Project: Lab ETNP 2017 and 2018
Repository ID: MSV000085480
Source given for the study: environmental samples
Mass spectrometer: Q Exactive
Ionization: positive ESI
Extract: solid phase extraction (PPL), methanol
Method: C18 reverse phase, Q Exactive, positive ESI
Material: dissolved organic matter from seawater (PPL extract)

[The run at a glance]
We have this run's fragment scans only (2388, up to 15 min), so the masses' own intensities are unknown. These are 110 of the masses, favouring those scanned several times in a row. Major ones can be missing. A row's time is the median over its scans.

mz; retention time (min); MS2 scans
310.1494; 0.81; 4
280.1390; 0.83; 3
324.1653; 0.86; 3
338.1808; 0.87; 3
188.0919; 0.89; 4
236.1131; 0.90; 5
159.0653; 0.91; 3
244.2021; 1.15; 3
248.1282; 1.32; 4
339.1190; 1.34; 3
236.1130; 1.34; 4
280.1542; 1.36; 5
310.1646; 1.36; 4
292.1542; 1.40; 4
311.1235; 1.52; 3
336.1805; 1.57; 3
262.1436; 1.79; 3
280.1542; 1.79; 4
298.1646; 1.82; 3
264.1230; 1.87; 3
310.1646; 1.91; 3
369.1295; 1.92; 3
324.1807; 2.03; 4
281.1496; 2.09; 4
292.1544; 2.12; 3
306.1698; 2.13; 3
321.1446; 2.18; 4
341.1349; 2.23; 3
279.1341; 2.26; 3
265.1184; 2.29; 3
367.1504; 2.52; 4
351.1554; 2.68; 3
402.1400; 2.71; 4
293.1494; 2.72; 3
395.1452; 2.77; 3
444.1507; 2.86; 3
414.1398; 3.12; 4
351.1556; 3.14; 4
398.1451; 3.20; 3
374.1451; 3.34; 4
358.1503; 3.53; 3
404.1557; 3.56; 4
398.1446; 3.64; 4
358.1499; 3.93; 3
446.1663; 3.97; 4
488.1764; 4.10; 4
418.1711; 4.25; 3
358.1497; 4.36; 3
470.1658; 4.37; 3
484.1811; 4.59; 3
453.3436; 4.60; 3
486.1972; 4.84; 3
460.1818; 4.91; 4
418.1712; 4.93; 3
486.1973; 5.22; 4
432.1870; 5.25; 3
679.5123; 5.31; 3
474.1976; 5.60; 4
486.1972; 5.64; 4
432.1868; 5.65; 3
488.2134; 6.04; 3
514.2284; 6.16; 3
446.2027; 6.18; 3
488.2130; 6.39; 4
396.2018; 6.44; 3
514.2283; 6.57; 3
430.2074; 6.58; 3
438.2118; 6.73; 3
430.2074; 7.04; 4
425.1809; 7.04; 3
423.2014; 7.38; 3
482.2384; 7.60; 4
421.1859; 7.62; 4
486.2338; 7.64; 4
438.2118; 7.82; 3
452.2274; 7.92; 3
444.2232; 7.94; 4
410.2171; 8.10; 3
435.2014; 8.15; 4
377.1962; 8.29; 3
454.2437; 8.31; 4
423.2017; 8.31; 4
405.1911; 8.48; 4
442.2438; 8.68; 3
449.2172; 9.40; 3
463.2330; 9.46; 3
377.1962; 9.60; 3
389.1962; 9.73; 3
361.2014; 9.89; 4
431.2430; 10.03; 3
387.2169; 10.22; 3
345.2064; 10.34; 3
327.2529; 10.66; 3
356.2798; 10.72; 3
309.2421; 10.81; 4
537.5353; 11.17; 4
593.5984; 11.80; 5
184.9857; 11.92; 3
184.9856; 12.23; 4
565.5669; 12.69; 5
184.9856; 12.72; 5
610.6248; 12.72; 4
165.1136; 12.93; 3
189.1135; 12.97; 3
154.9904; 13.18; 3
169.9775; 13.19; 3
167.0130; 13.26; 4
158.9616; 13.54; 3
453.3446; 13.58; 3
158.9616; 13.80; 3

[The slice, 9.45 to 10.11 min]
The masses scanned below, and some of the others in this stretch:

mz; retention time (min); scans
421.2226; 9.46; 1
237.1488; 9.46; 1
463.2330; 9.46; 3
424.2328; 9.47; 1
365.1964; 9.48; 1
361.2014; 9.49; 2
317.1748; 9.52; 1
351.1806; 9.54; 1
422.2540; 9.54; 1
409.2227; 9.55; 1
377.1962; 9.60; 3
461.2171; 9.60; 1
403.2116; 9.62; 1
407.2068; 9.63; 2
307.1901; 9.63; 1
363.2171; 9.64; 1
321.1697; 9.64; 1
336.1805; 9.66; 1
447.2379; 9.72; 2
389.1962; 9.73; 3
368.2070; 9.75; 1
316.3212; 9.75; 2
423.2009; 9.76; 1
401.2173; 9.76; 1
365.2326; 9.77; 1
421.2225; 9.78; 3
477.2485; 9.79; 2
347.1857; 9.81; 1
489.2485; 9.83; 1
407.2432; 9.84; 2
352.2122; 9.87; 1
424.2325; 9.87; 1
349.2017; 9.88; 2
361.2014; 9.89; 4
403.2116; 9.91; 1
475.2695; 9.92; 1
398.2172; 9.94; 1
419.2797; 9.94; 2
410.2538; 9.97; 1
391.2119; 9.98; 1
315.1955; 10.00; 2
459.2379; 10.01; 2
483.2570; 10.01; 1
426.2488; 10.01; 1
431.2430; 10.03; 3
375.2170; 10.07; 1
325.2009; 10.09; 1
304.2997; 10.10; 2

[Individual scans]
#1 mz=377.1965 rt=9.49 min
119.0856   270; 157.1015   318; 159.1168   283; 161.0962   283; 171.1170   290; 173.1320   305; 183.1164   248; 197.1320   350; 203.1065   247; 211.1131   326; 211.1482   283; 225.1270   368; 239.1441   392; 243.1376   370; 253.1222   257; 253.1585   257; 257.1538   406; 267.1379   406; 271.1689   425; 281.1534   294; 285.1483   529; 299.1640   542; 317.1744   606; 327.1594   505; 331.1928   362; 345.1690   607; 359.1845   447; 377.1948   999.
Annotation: The ion is C21H29O6+. Estimated probability 1.00.
Assigned peaks: 119.0856 = C9H11+; 157.1015 = C12H13+; 159.1168 = C12H15+; 161.0962 = C11H13O+; 171.1170 = C13H15+; 173.1320 = C13H17+; 183.1164 = C14H15+; 197.1320 = C15H17+; 203.1065 = C13H15O2+; 211.1482 = C16H19+; 225.1270 = C16H17O+; 243.1376 = C16H19O2+; 253.1585 = C18H21O+; 257.1538 = C17H21O2+; 267.1379 = C18H19O2+; 271.1689 = C18H23O2+; 281.1534 = C19H21O2+; 285.1483 = C18H21O3+ loss of C3H8O3; 299.1640 = C19H23O3+ loss of C2H6O3; 317.1744 = C19H25O4+ loss of C2H4O2; 327.1594 = C20H23O4+; 345.1690 = C20H25O5+ loss of CH4O; 359.1845 = C21H27O5+ loss of H2O; 377.1948 = C21H29O6+ precursor

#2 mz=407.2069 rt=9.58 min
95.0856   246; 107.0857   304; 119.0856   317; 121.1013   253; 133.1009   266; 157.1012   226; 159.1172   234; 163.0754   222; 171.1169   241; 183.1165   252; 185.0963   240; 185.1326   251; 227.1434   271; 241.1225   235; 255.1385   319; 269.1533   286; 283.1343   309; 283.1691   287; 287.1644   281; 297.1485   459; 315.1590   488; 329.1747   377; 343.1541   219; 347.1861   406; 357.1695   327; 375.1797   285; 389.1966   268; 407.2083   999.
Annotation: C22H31O7+; most likely C22H30O7 as [M+H]+. No structure assigned. Estimated probability 0.83.
Assigned peaks: 95.0856 = C7H11+; 107.0857 = C8H11+; 119.0856 = C9H11+; 121.1013 = C9H13+; 133.1009 = C10H13+; 157.1012 = C12H13+; 159.1172 = C12H15+; 163.0754 = C10H11O2+; 171.1169 = C13H15+; 183.1165 = C14H15+; 185.0963 = C13H13O+; 185.1326 = C14H17+; 227.1434 = C16H19O+; 241.1225 = C16H17O2+; 255.1385 = C17H19O2+; 269.1533 = C18H21O2+; 283.1691 = C19H23O2+; 287.1644 = C18H23O3+; 297.1485 = C19H21O3+; 315.1590 = C19H23O4+ loss of C3H8O3; 329.1747 = C20H25O4+ loss of C2H6O3; 343.1541 = C20H23O5+; 347.1861 = C20H27O5+ loss of C2H4O2; 357.1695 = C21H25O5+; 375.1797 = C21H27O6+ loss of CH4O; 389.1966 = C22H29O6+ loss of H2O; 407.2083 = C22H31O7+ precursor

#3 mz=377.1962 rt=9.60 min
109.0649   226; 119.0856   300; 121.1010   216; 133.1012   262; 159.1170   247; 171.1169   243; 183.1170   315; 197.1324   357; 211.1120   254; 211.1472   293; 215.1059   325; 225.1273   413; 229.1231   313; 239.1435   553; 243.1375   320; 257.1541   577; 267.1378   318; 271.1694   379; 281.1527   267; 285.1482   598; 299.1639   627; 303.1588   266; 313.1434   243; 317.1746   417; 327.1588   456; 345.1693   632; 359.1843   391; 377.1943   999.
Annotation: The ion is C21H29O6+. Estimated probability 1.00.
Assigned peaks: 109.0649 = C7H9O+; 119.0856 = C9H11+; 121.1010 = C9H13+; 133.1012 = C10H13+; 159.1170 = C12H15+; 171.1169 = C13H15+; 183.1170 = C14H15+; 197.1324 = C15H17+; 211.1120 = C15H15O+; 211.1472 = C16H19+; 215.1059 = C14H15O2+; 225.1273 = C16H17O+; 229.1231 = C15H17O2+; 239.1435 = C17H19O+; 243.1375 = C16H19O2+; 257.1541 = C17H21O2+; 267.1378 = C18H19O2+; 271.1694 = C18H23O2+; 281.1527 = C19H21O2+; 285.1482 = C18H21O3+ loss of C3H8O3; 299.1639 = C19H23O3+ loss of C2H6O3; 303.1588 = C18H23O4+ loss of C3H6O2; 313.1434 = C19H21O4+; 317.1746 = C19H25O4+ loss of C2H4O2; 327.1588 = C20H23O4+; 345.1693 = C20H25O5+ loss of CH4O; 359.1843 = C21H27O5+ loss of H2O; 377.1943 = C21H29O6+ precursor

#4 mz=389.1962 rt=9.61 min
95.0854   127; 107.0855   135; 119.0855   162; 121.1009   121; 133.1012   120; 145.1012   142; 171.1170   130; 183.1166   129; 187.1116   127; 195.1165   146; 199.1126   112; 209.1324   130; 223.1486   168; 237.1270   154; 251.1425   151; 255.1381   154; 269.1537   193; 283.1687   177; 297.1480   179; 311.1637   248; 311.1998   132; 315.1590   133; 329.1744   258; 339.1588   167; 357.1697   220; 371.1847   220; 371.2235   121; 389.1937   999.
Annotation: The ion is C22H29O6+. Estimated probability 1.00.
Assigned peaks: 95.0854 = C7H11+; 107.0855 = C8H11+; 119.0855 = C9H11+; 121.1009 = C9H13+; 133.1012 = C10H13+; 145.1012 = C11H13+; 171.1170 = C13H15+; 183.1166 = C14H15+; 187.1116 = C13H15O+; 195.1165 = C15H15+; 199.1126 = C14H15O+; 209.1324 = C16H17+; 223.1486 = C17H19+; 237.1270 = C17H17O+; 251.1425 = C18H19O+; 255.1381 = C17H19O2+; 269.1537 = C18H21O2+; 283.1687 = C19H23O2+; 297.1480 = C19H21O3+ loss of C3H8O3; 311.1637 = C20H23O3+ loss of C2H6O3; 311.1998 = C21H27O2+ loss of CH2O4; 315.1590 = C19H23O4+ loss of C3H6O2; 329.1744 = C20H25O4+ loss of C2H4O2; 339.1588 = C21H23O4+; 357.1697 = C21H25O5+ loss of CH4O; 371.1847 = C22H27O5+ loss of H2O; 389.1937 = C22H29O6+ precursor

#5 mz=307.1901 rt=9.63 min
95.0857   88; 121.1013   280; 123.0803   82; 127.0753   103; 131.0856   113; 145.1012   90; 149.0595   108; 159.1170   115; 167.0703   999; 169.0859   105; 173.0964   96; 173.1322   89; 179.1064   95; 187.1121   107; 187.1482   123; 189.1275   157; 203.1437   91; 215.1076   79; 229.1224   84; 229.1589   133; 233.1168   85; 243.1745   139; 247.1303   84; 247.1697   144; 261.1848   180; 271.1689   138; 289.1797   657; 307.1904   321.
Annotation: The ion is C18H27O4+. Estimated probability 1.00.
Assigned peaks: 95.0857 = C7H11+; 121.1013 = C9H13+; 123.0803 = C8H11O+; 127.0753 = C7H11O2+; 131.0856 = C10H11+; 145.1012 = C11H13+; 149.0595 = C9H9O2+; 159.1170 = C12H15+; 167.0703 = C9H11O3+; 169.0859 = C9H13O3+; 173.0964 = C12H13O+; 173.1322 = C13H17+; 179.1064 = C11H15O2+; 187.1121 = C13H15O+; 187.1482 = C14H19+; 189.1275 = C13H17O+; 203.1437 = C14H19O+; 229.1224 = C15H17O2+; 229.1589 = C16H21O+ loss of C2H6O3; 233.1168 = C14H17O3+ loss of C4H10O; 243.1745 = C17H23O+ loss of CH2O2 + H2O; 247.1697 = C16H23O2+ loss of C2H4O2; 261.1848 = C17H25O2+ loss of CH2O2; 271.1689 = C18H23O2+ loss of 2 H2O; 289.1797 = C18H25O3+ loss of H2O; 307.1904 = C18H27O4+ precursor

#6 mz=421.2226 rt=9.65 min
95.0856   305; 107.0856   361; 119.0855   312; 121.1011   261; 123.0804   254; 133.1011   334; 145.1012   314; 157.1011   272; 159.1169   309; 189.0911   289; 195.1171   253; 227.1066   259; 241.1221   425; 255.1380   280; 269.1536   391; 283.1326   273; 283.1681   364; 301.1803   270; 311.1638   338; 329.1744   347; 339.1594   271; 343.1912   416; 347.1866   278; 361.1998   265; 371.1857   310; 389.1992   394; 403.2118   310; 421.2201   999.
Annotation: The ion is C23H33O7+. Estimated probability 0.96.
Assigned peaks: 95.0856 = C7H11+; 107.0856 = C8H11+; 119.0855 = C9H11+; 121.1011 = C9H13+; 123.0804 = C8H11O+; 133.1011 = C10H13+; 145.1012 = C11H13+; 157.1011 = C12H13+; 159.1169 = C12H15+; 189.0911 = C12H13O2+; 195.1171 = C15H15+; 227.1066 = C15H15O2+; 241.1221 = C16H17O2+; 255.1380 = C17H19O2+; 269.1536 = C18H21O2+; 283.1681 = C19H23O2+; 301.1803 = C19H25O3+; 311.1638 = C20H23O3+; 329.1744 = C20H25O4+ loss of C3H8O3; 339.1594 = C21H23O4+; 343.1912 = C21H27O4+ loss of C2H6O3; 347.1866 = C20H27O5+ loss of C3H6O2; 361.1998 = C21H29O5+ loss of C2H4O2; 371.1857 = C22H27O5+; 403.2118 = C23H31O6+ loss of H2O; 421.2201 = C23H33O7+ precursor

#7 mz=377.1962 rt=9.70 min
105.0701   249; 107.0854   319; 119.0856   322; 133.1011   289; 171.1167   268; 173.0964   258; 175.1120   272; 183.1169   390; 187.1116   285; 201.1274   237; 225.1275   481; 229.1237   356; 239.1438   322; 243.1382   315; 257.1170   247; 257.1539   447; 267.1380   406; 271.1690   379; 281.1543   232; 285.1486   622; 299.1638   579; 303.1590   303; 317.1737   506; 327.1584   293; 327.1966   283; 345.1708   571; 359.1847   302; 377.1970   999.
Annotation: C21H29O6+; most likely C21H28O6 as [M+H]+. No structure assigned. Estimated probability 0.85.
Assigned peaks: 105.0701 = C8H9+; 107.0854 = C8H11+; 119.0856 = C9H11+; 133.1011 = C10H13+; 171.1167 = C13H15+; 173.0964 = C12H13O+; 175.1120 = C12H15O+; 183.1169 = C14H15+; 187.1116 = C13H15O+; 201.1274 = C14H17O+; 225.1275 = C16H17O+; 239.1438 = C17H19O+; 243.1382 = C16H19O2+; 257.1170 = C16H17O3+; 257.1539 = C17H21O2+; 267.1380 = C18H19O2+; 271.1690 = C18H23O2+; 281.1543 = C19H21O2+; 285.1486 = C18H21O3+ loss of C3H8O3; 299.1638 = C19H23O3+ loss of C2H6O3; 303.1590 = C18H23O4+ loss of C3H6O2; 317.1737 = C19H25O4+ loss of C2H4O2; 327.1584 = C20H23O4+; 345.1708 = C20H25O5+ loss of CH4O; 359.1847 = C21H27O5+ loss of H2O; 377.1970 = C21H29O6+ precursor

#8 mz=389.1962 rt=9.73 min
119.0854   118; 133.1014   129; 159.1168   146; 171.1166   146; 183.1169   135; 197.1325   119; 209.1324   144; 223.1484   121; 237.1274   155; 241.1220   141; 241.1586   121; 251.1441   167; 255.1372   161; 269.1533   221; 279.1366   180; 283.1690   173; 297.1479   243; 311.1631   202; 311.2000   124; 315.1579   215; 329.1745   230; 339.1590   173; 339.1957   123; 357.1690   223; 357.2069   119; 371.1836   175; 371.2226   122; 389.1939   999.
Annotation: The ion is C22H29O6+. Estimated probability 1.00.
Assigned peaks: 119.0854 = C9H11+; 133.1014 = C10H13+; 159.1168 = C12H15+; 171.1166 = C13H15+; 183.1169 = C14H15+; 197.1325 = C15H17+; 209.1324 = C16H17+; 223.1484 = C17H19+; 237.1274 = C17H17O+; 241.1220 = C16H17O2+; 241.1586 = C17H21O+; 255.1372 = C17H19O2+; 269.1533 = C18H21O2+; 283.1690 = C19H23O2+; 297.1479 = C19H21O3+ loss of C3H8O3; 311.1631 = C20H23O3+ loss of C2H6O3; 311.2000 = C21H27O2+ loss of CH2O4; 315.1579 = C19H23O4+ loss of C3H6O2; 329.1745 = C20H25O4+ loss of C2H4O2; 339.1590 = C21H23O4+; 357.1690 = C21H25O5+ loss of CH4O; 389.1939 = C22H29O6+ precursor

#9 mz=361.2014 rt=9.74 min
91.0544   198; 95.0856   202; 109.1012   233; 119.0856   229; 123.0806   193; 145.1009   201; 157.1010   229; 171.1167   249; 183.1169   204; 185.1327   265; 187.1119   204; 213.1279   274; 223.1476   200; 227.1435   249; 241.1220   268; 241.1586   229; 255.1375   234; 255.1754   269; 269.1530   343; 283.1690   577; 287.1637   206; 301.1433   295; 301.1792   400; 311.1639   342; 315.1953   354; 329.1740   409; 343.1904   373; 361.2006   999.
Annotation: The ion is C21H29O5+. Estimated probability 1.00.
Assigned peaks: 91.0544 = C7H7+; 95.0856 = C7H11+; 109.1012 = C8H13+; 119.0856 = C9H11+; 123.0806 = C8H11O+; 145.1009 = C11H13+; 157.1010 = C12H13+; 171.1167 = C13H15+; 183.1169 = C14H15+; 185.1327 = C14H17+; 187.1119 = C13H15O+; 213.1279 = C15H17O+; 223.1476 = C17H19+; 227.1435 = C16H19O+; 241.1220 = C16H17O2+; 241.1586 = C17H21O+; 255.1375 = C17H19O2+; 255.1754 = C18H23O+; 269.1530 = C18H21O2+ loss of C3H8O3; 283.1690 = C19H23O2+ loss of C2H6O3; 287.1637 = C18H23O3+ loss of C3H6O2; 301.1433 = C18H21O4+ loss of C3H8O; 301.1792 = C19H25O3+ loss of C2H4O2; 311.1639 = C20H23O3+; 315.1953 = C20H27O3+ loss of CH2O2; 329.1740 = C20H25O4+ loss of CH4O; 343.1904 = C21H27O4+ loss of H2O; 361.2006 = C21H29O5+ precursor

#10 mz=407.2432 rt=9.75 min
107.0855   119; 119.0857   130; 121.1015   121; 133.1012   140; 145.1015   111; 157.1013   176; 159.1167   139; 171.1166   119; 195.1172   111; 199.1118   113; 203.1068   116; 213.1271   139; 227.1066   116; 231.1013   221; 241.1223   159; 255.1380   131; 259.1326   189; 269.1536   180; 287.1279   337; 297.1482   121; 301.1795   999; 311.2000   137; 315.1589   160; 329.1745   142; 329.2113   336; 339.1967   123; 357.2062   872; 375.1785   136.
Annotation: C23H35O6+; most likely C23H34O6 as [M+H]+. No structure assigned. Estimated probability 0.91.
Assigned peaks: 107.0855 = C8H11+; 119.0857 = C9H11+; 121.1015 = C9H13+; 133.1012 = C10H13+; 145.1015 = C11H13+; 157.1013 = C12H13+; 159.1167 = C12H15+; 171.1166 = C13H15+; 195.1172 = C15H15+; 199.1118 = C14H15O+; 203.1068 = C13H15O2+; 213.1271 = C15H17O+; 231.1013 = C14H15O3+; 259.1326 = C16H19O3+; 301.1795 = C19H25O3+; 311.2000 = C21H27O2+; 329.1745 = C20H25O4+; 329.2113 = C21H29O3+ loss of C2H6O3; 339.1967 = C22H27O3+; 357.2062 = C22H29O4+

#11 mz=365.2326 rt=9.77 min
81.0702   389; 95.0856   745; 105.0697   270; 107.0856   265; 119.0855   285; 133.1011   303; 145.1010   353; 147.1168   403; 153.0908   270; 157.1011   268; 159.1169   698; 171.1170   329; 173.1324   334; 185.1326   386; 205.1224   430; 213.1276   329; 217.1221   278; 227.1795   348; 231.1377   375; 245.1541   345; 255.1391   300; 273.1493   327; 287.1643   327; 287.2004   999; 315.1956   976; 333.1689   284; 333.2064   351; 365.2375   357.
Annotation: The ion is C21H33O5+. Estimated probability 0.91.
Assigned peaks: 81.0702 = C6H9+; 95.0856 = C7H11+; 105.0697 = C8H9+; 107.0856 = C8H11+; 119.0855 = C9H11+; 133.1011 = C10H13+; 145.1010 = C11H13+; 147.1168 = C11H15+; 153.0908 = C9H13O2+; 157.1011 = C12H13+; 159.1169 = C12H15+; 171.1170 = C13H15+; 173.1324 = C13H17+; 185.1326 = C14H17+; 205.1224 = C13H17O2+; 217.1221 = C14H17O2+; 227.1795 = C17H23+; 231.1377 = C15H19O2+; 245.1541 = C16H21O2+; 287.1643 = C18H23O3+; 287.2004 = C19H27O2+ loss of C2H6O3; 315.1956 = C20H27O3+; 333.2064 = C20H29O4+ loss of CH4O

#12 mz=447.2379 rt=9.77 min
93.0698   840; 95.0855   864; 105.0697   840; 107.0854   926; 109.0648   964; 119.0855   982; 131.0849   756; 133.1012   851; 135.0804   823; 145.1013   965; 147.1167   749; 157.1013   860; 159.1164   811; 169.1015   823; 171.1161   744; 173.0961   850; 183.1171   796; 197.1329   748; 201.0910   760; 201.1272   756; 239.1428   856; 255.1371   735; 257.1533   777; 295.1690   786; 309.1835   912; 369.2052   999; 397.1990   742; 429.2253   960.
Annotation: The ion is C25H35O7+. Estimated probability 0.99.
Assigned peaks: 93.0698 = C7H9+; 95.0855 = C7H11+; 105.0697 = C8H9+; 107.0854 = C8H11+; 109.0648 = C7H9O+; 119.0855 = C9H11+; 131.0849 = C10H11+; 133.1012 = C10H13+; 135.0804 = C9H11O+; 145.1013 = C11H13+; 147.1167 = C11H15+; 157.1013 = C12H13+; 159.1164 = C12H15+; 169.1015 = C13H13+; 171.1161 = C13H15+; 173.0961 = C12H13O+; 183.1171 = C14H15+; 197.1329 = C15H17+; 201.0910 = C13H13O2+; 201.1272 = C14H17O+; 239.1428 = C17H19O+; 255.1371 = C17H19O2+; 257.1533 = C17H21O2+; 295.1690 = C20H23O2+; 369.2052 = C23H29O4+ loss of C2H6O3

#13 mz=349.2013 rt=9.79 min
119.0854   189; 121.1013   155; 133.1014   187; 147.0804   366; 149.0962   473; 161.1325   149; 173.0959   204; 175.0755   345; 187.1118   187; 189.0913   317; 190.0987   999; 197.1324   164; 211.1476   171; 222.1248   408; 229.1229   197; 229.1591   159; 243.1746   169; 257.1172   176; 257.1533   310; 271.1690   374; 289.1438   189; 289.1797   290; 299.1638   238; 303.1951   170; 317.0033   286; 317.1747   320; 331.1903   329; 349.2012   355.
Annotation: The ion is C20H29O5+. Estimated probability 1.00.
Assigned peaks: 119.0854 = C9H11+; 121.1013 = C9H13+; 133.1014 = C10H13+; 147.0804 = C10H11O+; 149.0962 = C10H13O+; 161.1325 = C12H17+; 173.0959 = C12H13O+; 175.0755 = C11H11O2+; 187.1118 = C13H15O+; 189.0913 = C12H13O2+; 190.0987 = C12H14O2+•; 197.1324 = C15H17+; 211.1476 = C16H19+; 222.1248 = C13H18O3+•; 229.1229 = C15H17O2+; 229.1591 = C16H21O+; 243.1746 = C17H23O+; 257.1533 = C17H21O2+ loss of C3H8O3; 271.1690 = C18H23O2+ loss of C2H6O3; 289.1438 = C17H21O4+ loss of C3H8O; 289.1797 = C18H25O3+ loss of C2H4O2; 299.1638 = C19H23O3+; 303.1951 = C19H27O3+ loss of CH2O2; 317.1747 = C19H25O4+ loss of CH4O; 331.1903 = C20H27O4+ loss of H2O; 349.2012 = C20H29O5+ precursor

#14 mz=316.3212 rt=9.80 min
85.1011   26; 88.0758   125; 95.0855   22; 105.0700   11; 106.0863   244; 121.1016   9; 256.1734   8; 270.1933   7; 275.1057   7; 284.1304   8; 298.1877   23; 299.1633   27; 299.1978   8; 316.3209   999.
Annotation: The ion is C19H42NO2+. Estimated probability 1.00.
Assigned peaks: 85.1011 = C6H13+; 95.0855 = C7H11+; 316.3209 = C19H42NO2+ precursor

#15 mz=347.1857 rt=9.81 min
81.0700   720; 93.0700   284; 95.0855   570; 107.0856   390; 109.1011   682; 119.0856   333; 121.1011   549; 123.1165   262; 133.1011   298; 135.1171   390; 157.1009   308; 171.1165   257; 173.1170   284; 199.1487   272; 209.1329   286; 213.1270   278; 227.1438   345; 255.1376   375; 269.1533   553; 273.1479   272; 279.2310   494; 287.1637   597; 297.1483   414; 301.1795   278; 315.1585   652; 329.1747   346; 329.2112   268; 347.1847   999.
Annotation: The ion is C20H27O5+. Estimated probability 1.00.
Assigned peaks: 81.0700 = C6H9+; 93.0700 = C7H9+; 95.0855 = C7H11+; 107.0856 = C8H11+; 109.1011 = C8H13+; 119.0856 = C9H11+; 121.1011 = C9H13+; 123.1165 = C9H15+; 133.1011 = C10H13+; 135.1171 = C10H15+; 157.1009 = C12H13+; 171.1165 = C13H15+; 173.1170 = C9H17O3+; 199.1487 = C15H19+; 209.1329 = C16H17+; 213.1270 = C15H17O+; 227.1438 = C16H19O+; 255.1376 = C17H19O2+ loss of C3H8O3; 269.1533 = C18H21O2+ loss of C2H6O3; 273.1479 = C17H21O3+ loss of C3H6O2; 287.1637 = C18H23O3+ loss of C2H4O2; 297.1483 = C19H21O3+; 301.1795 = C19H25O3+ loss of CH2O2; 315.1585 = C19H23O4+ loss of CH4O; 329.1747 = C20H25O4+ loss of H2O; 347.1847 = C20H27O5+ precursor

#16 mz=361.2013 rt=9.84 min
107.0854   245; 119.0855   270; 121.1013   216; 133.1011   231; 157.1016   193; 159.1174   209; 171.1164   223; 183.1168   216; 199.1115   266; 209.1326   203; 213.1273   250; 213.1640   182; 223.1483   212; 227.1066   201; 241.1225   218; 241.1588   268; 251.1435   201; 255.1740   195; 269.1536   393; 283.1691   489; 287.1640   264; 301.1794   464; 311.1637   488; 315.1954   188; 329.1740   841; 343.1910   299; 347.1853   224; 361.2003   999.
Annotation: The ion is C21H29O5+. Estimated probability 1.00.
Assigned peaks: 107.0854 = C8H11+; 119.0855 = C9H11+; 121.1013 = C9H13+; 133.1011 = C10H13+; 157.1016 = C12H13+; 159.1174 = C12H15+; 171.1164 = C13H15+; 183.1168 = C14H15+; 199.1115 = C14H15O+; 209.1326 = C16H17+; 213.1273 = C15H17O+; 213.1640 = C16H21+; 223.1483 = C17H19+; 227.1066 = C15H15O2+; 241.1225 = C16H17O2+; 241.1588 = C17H21O+; 251.1435 = C18H19O+; 255.1740 = C18H23O+; 269.1536 = C18H21O2+ loss of C3H8O3; 283.1691 = C19H23O2+ loss of C2H6O3; 287.1640 = C18H23O3+ loss of C3H6O2; 301.1794 = C19H25O3+ loss of C2H4O2; 311.1637 = C20H23O3+; 315.1954 = C20H27O3+ loss of CH2O2; 329.1740 = C20H25O4+ loss of CH4O; 343.1910 = C21H27O4+ loss of H2O; 347.1853 = C20H27O5+ loss of CH2; 361.2003 = C21H29O5+ precursor

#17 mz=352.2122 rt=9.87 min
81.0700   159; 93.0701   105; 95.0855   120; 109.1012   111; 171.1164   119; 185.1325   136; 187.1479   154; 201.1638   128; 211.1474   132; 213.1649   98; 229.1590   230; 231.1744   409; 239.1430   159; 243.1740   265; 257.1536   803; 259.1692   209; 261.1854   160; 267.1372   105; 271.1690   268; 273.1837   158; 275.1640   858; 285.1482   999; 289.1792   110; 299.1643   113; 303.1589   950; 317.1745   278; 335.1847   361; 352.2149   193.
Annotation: C19H30NO5+; most likely C19H26O5 as [M+NH4]+. No structure assigned. Estimated probability 1.00.
Assigned peaks: 81.0700 = C6H9+; 93.0701 = C7H9+; 95.0855 = C7H11+; 109.1012 = C8H13+; 171.1164 = C13H15+; 185.1325 = C14H17+; 187.1479 = C14H19+; 201.1638 = C15H21+; 211.1474 = C16H19+; 229.1590 = C16H21O+; 231.1744 = C16H23O+; 239.1430 = C17H19O+; 243.1740 = C17H23O+; 257.1536 = C17H21O2+; 259.1692 = C17H23O2+ loss of C2H7NO3; 261.1854 = C17H25O2+ loss of C2H5NO3; 267.1372 = C18H19O2+; 271.1690 = C18H23O2+; 275.1640 = C17H23O3+ loss of C2H7NO2; 285.1482 = C18H21O3+; 289.1792 = C18H25O3+ loss of CH5NO2; 299.1643 = C19H23O3+ loss of 2 H2O + NH3; 303.1589 = C18H23O4+; 317.1745 = C19H25O4+ loss of H2O + NH3; 335.1847 = C19H27O5+ loss of NH3; 352.2149 = C19H30NO5+ precursor

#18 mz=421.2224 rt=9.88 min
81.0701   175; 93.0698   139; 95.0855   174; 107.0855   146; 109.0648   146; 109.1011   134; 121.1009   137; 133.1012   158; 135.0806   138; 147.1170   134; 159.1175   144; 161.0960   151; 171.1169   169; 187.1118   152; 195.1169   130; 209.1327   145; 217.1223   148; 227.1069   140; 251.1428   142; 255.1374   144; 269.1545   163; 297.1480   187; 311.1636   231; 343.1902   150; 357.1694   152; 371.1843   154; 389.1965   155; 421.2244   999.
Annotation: The ion is C23H33O7+. Estimated probability 0.97.
Assigned peaks: 81.0701 = C6H9+; 93.0698 = C7H9+; 95.0855 = C7H11+; 107.0855 = C8H11+; 109.0648 = C7H9O+; 109.1011 = C8H13+; 121.1009 = C9H13+; 133.1012 = C10H13+; 135.0806 = C9H11O+; 147.1170 = C11H15+; 159.1175 = C12H15+; 161.0960 = C11H13O+; 171.1169 = C13H15+; 187.1118 = C13H15O+; 195.1169 = C15H15+; 209.1327 = C16H17+; 217.1223 = C14H17O2+; 227.1069 = C15H15O2+; 255.1374 = C17H19O2+; 269.1545 = C18H21O2+; 311.1636 = C20H23O3+; 343.1902 = C21H27O4+ loss of C2H6O3; 357.1694 = C21H25O5+; 371.1843 = C22H27O5+; 389.1965 = C22H29O6+ loss of CH4O; 421.2244 = C23H33O7+ precursor

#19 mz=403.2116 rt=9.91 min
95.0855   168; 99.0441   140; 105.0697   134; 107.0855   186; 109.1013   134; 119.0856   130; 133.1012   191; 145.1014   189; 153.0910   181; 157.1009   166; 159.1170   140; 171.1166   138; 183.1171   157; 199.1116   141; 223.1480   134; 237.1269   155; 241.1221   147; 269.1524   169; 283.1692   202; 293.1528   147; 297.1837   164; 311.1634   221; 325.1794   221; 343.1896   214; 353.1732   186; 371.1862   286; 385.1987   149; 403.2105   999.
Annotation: The ion is C23H31O6+. Estimated probability 0.99.
Assigned peaks: 95.0855 = C7H11+; 99.0441 = C5H7O2+; 105.0697 = C8H9+; 107.0855 = C8H11+; 109.1013 = C8H13+; 119.0856 = C9H11+; 133.1012 = C10H13+; 145.1014 = C11H13+; 153.0910 = C9H13O2+; 157.1009 = C12H13+; 159.1170 = C12H15+; 171.1166 = C13H15+; 183.1171 = C14H15+; 199.1116 = C14H15O+; 223.1480 = C17H19+; 237.1269 = C17H17O+; 241.1221 = C16H17O2+; 283.1692 = C19H23O2+; 293.1528 = C20H21O2+; 311.1634 = C20H23O3+ loss of C3H8O3; 325.1794 = C21H25O3+ loss of C2H6O3; 343.1896 = C21H27O4+ loss of C2H4O2; 371.1862 = C22H27O5+ loss of CH4O; 403.2105 = C23H31O6+ precursor

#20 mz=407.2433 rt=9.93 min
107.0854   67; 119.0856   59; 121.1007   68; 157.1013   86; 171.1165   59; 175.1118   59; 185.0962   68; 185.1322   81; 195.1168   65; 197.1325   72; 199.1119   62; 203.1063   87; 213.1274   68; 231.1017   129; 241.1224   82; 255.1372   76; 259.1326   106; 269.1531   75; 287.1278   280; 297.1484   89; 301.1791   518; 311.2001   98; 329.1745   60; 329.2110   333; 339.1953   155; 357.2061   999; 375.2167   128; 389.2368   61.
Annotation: C23H35O6+; most likely C23H34O6 as [M+H]+. No structure assigned. Estimated probability 0.91.
Assigned peaks: 107.0854 = C8H11+; 119.0856 = C9H11+; 121.1007 = C9H13+; 157.1013 = C12H13+; 171.1165 = C13H15+; 175.1118 = C12H15O+; 185.0962 = C13H13O+; 185.1322 = C14H17+; 195.1168 = C15H15+; 197.1325 = C15H17+; 199.1119 = C14H15O+; 203.1063 = C13H15O2+; 213.1274 = C15H17O+; 231.1017 = C14H15O3+; 259.1326 = C16H19O3+; 301.1791 = C19H25O3+; 311.2001 = C21H27O2+; 329.1745 = C20H25O4+; 329.2110 = C21H29O3+ loss of C2H6O3; 339.1953 = C22H27O3+; 357.2061 = C22H29O4+; 375.2167 = C22H31O5+ loss of CH4O

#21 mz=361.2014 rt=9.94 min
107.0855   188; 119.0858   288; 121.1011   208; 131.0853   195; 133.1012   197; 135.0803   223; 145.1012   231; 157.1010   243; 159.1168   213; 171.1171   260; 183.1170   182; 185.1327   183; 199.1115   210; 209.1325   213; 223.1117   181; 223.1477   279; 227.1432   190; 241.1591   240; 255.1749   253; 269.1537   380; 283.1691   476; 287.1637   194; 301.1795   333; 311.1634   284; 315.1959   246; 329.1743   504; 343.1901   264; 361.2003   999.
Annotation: The ion is C21H29O5+. Estimated probability 1.00.
Assigned peaks: 107.0855 = C8H11+; 119.0858 = C9H11+; 121.1011 = C9H13+; 131.0853 = C10H11+; 133.1012 = C10H13+; 135.0803 = C9H11O+; 145.1012 = C11H13+; 157.1010 = C12H13+; 159.1168 = C12H15+; 171.1171 = C13H15+; 183.1170 = C14H15+; 185.1327 = C14H17+; 199.1115 = C14H15O+; 209.1325 = C16H17+; 223.1477 = C17H19+; 227.1432 = C16H19O+; 241.1591 = C17H21O+; 255.1749 = C18H23O+; 269.1537 = C18H21O2+ loss of C3H8O3; 283.1691 = C19H23O2+ loss of C2H6O3; 287.1637 = C18H23O3+ loss of C3H6O2; 301.1795 = C19H25O3+ loss of C2H4O2; 311.1634 = C20H23O3+; 315.1959 = C20H27O3+ loss of CH2O2; 329.1743 = C20H25O4+ loss of CH4O; 343.1901 = C21H27O4+ loss of H2O; 361.2003 = C21H29O5+ precursor

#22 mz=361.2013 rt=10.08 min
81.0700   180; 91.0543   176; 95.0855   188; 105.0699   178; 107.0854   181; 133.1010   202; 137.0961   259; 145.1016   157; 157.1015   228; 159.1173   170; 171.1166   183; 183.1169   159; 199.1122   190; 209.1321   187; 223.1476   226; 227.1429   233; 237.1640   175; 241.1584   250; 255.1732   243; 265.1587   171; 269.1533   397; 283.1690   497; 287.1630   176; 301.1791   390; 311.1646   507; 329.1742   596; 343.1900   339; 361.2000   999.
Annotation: The ion is C21H29O5+. Estimated probability 1.00.
Assigned peaks: 81.0700 = C6H9+; 91.0543 = C7H7+; 95.0855 = C7H11+; 105.0699 = C8H9+; 107.0854 = C8H11+; 133.1010 = C10H13+; 137.0961 = C9H13O+; 145.1016 = C11H13+; 157.1015 = C12H13+; 159.1173 = C12H15+; 171.1166 = C13H15+; 183.1169 = C14H15+; 199.1122 = C14H15O+; 209.1321 = C16H17+; 223.1476 = C17H19+; 227.1429 = C16H19O+; 237.1640 = C18H21+; 241.1584 = C17H21O+; 265.1587 = C19H21O+; 269.1533 = C18H21O2+ loss of C3H8O3; 283.1690 = C19H23O2+ loss of C2H6O3; 287.1630 = C18H23O3+ loss of C3H6O2; 301.1791 = C19H25O3+ loss of C2H4O2; 311.1646 = C20H23O3+; 329.1742 = C20H25O4+ loss of CH4O; 343.1900 = C21H27O4+ loss of H2O; 361.2000 = C21H29O5+ precursor

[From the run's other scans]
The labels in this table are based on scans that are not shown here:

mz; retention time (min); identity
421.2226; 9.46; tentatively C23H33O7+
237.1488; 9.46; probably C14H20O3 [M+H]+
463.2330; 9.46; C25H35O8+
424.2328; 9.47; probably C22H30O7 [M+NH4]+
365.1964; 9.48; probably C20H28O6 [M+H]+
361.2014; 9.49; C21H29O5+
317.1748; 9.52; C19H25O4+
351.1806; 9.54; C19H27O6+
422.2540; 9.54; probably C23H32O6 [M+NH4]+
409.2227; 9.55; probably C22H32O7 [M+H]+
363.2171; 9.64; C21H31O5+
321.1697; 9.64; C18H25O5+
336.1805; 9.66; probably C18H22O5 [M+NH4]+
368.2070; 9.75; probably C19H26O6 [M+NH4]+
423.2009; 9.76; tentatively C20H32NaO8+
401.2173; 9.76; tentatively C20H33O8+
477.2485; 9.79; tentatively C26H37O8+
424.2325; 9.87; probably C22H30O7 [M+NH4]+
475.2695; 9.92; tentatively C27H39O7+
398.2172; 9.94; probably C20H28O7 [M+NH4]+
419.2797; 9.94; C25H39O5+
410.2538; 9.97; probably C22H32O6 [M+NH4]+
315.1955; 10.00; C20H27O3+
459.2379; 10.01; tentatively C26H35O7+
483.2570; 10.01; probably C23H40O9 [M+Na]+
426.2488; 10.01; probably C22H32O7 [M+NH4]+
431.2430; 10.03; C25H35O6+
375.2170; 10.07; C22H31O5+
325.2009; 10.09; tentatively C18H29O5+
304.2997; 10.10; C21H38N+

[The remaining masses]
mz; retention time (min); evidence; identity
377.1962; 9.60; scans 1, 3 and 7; probably C21H28O6 [M+H]+
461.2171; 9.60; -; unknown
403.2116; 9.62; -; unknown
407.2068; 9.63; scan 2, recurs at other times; probably C22H30O7 [M+H]+ (perhaps background, or a peak's tail)
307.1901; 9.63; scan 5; C18H27O4+
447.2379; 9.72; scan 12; C25H35O7+
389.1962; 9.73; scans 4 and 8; C22H29O6+
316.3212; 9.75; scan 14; C19H42NO2+
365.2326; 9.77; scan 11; C21H33O5+
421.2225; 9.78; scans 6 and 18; C23H33O7+
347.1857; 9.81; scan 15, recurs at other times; C20H27O5+ (perhaps background, or a peak's tail)
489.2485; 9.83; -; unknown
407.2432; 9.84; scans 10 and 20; probably C23H34O6 [M+H]+
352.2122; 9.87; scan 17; probably C19H26O5 [M+NH4]+
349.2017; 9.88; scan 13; C20H29O5+
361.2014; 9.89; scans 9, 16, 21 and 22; C21H29O5+
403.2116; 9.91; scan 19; C23H31O6+
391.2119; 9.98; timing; probably [M+H-H2O]+ of the molecule that gives 426.2488 (C22H32O7)

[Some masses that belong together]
- At 10.01 min, 2 masses probably come from one molecule, C22H32O7: 426.2488 [M+NH4]+ and 391.2119 [M+H-H2O]+.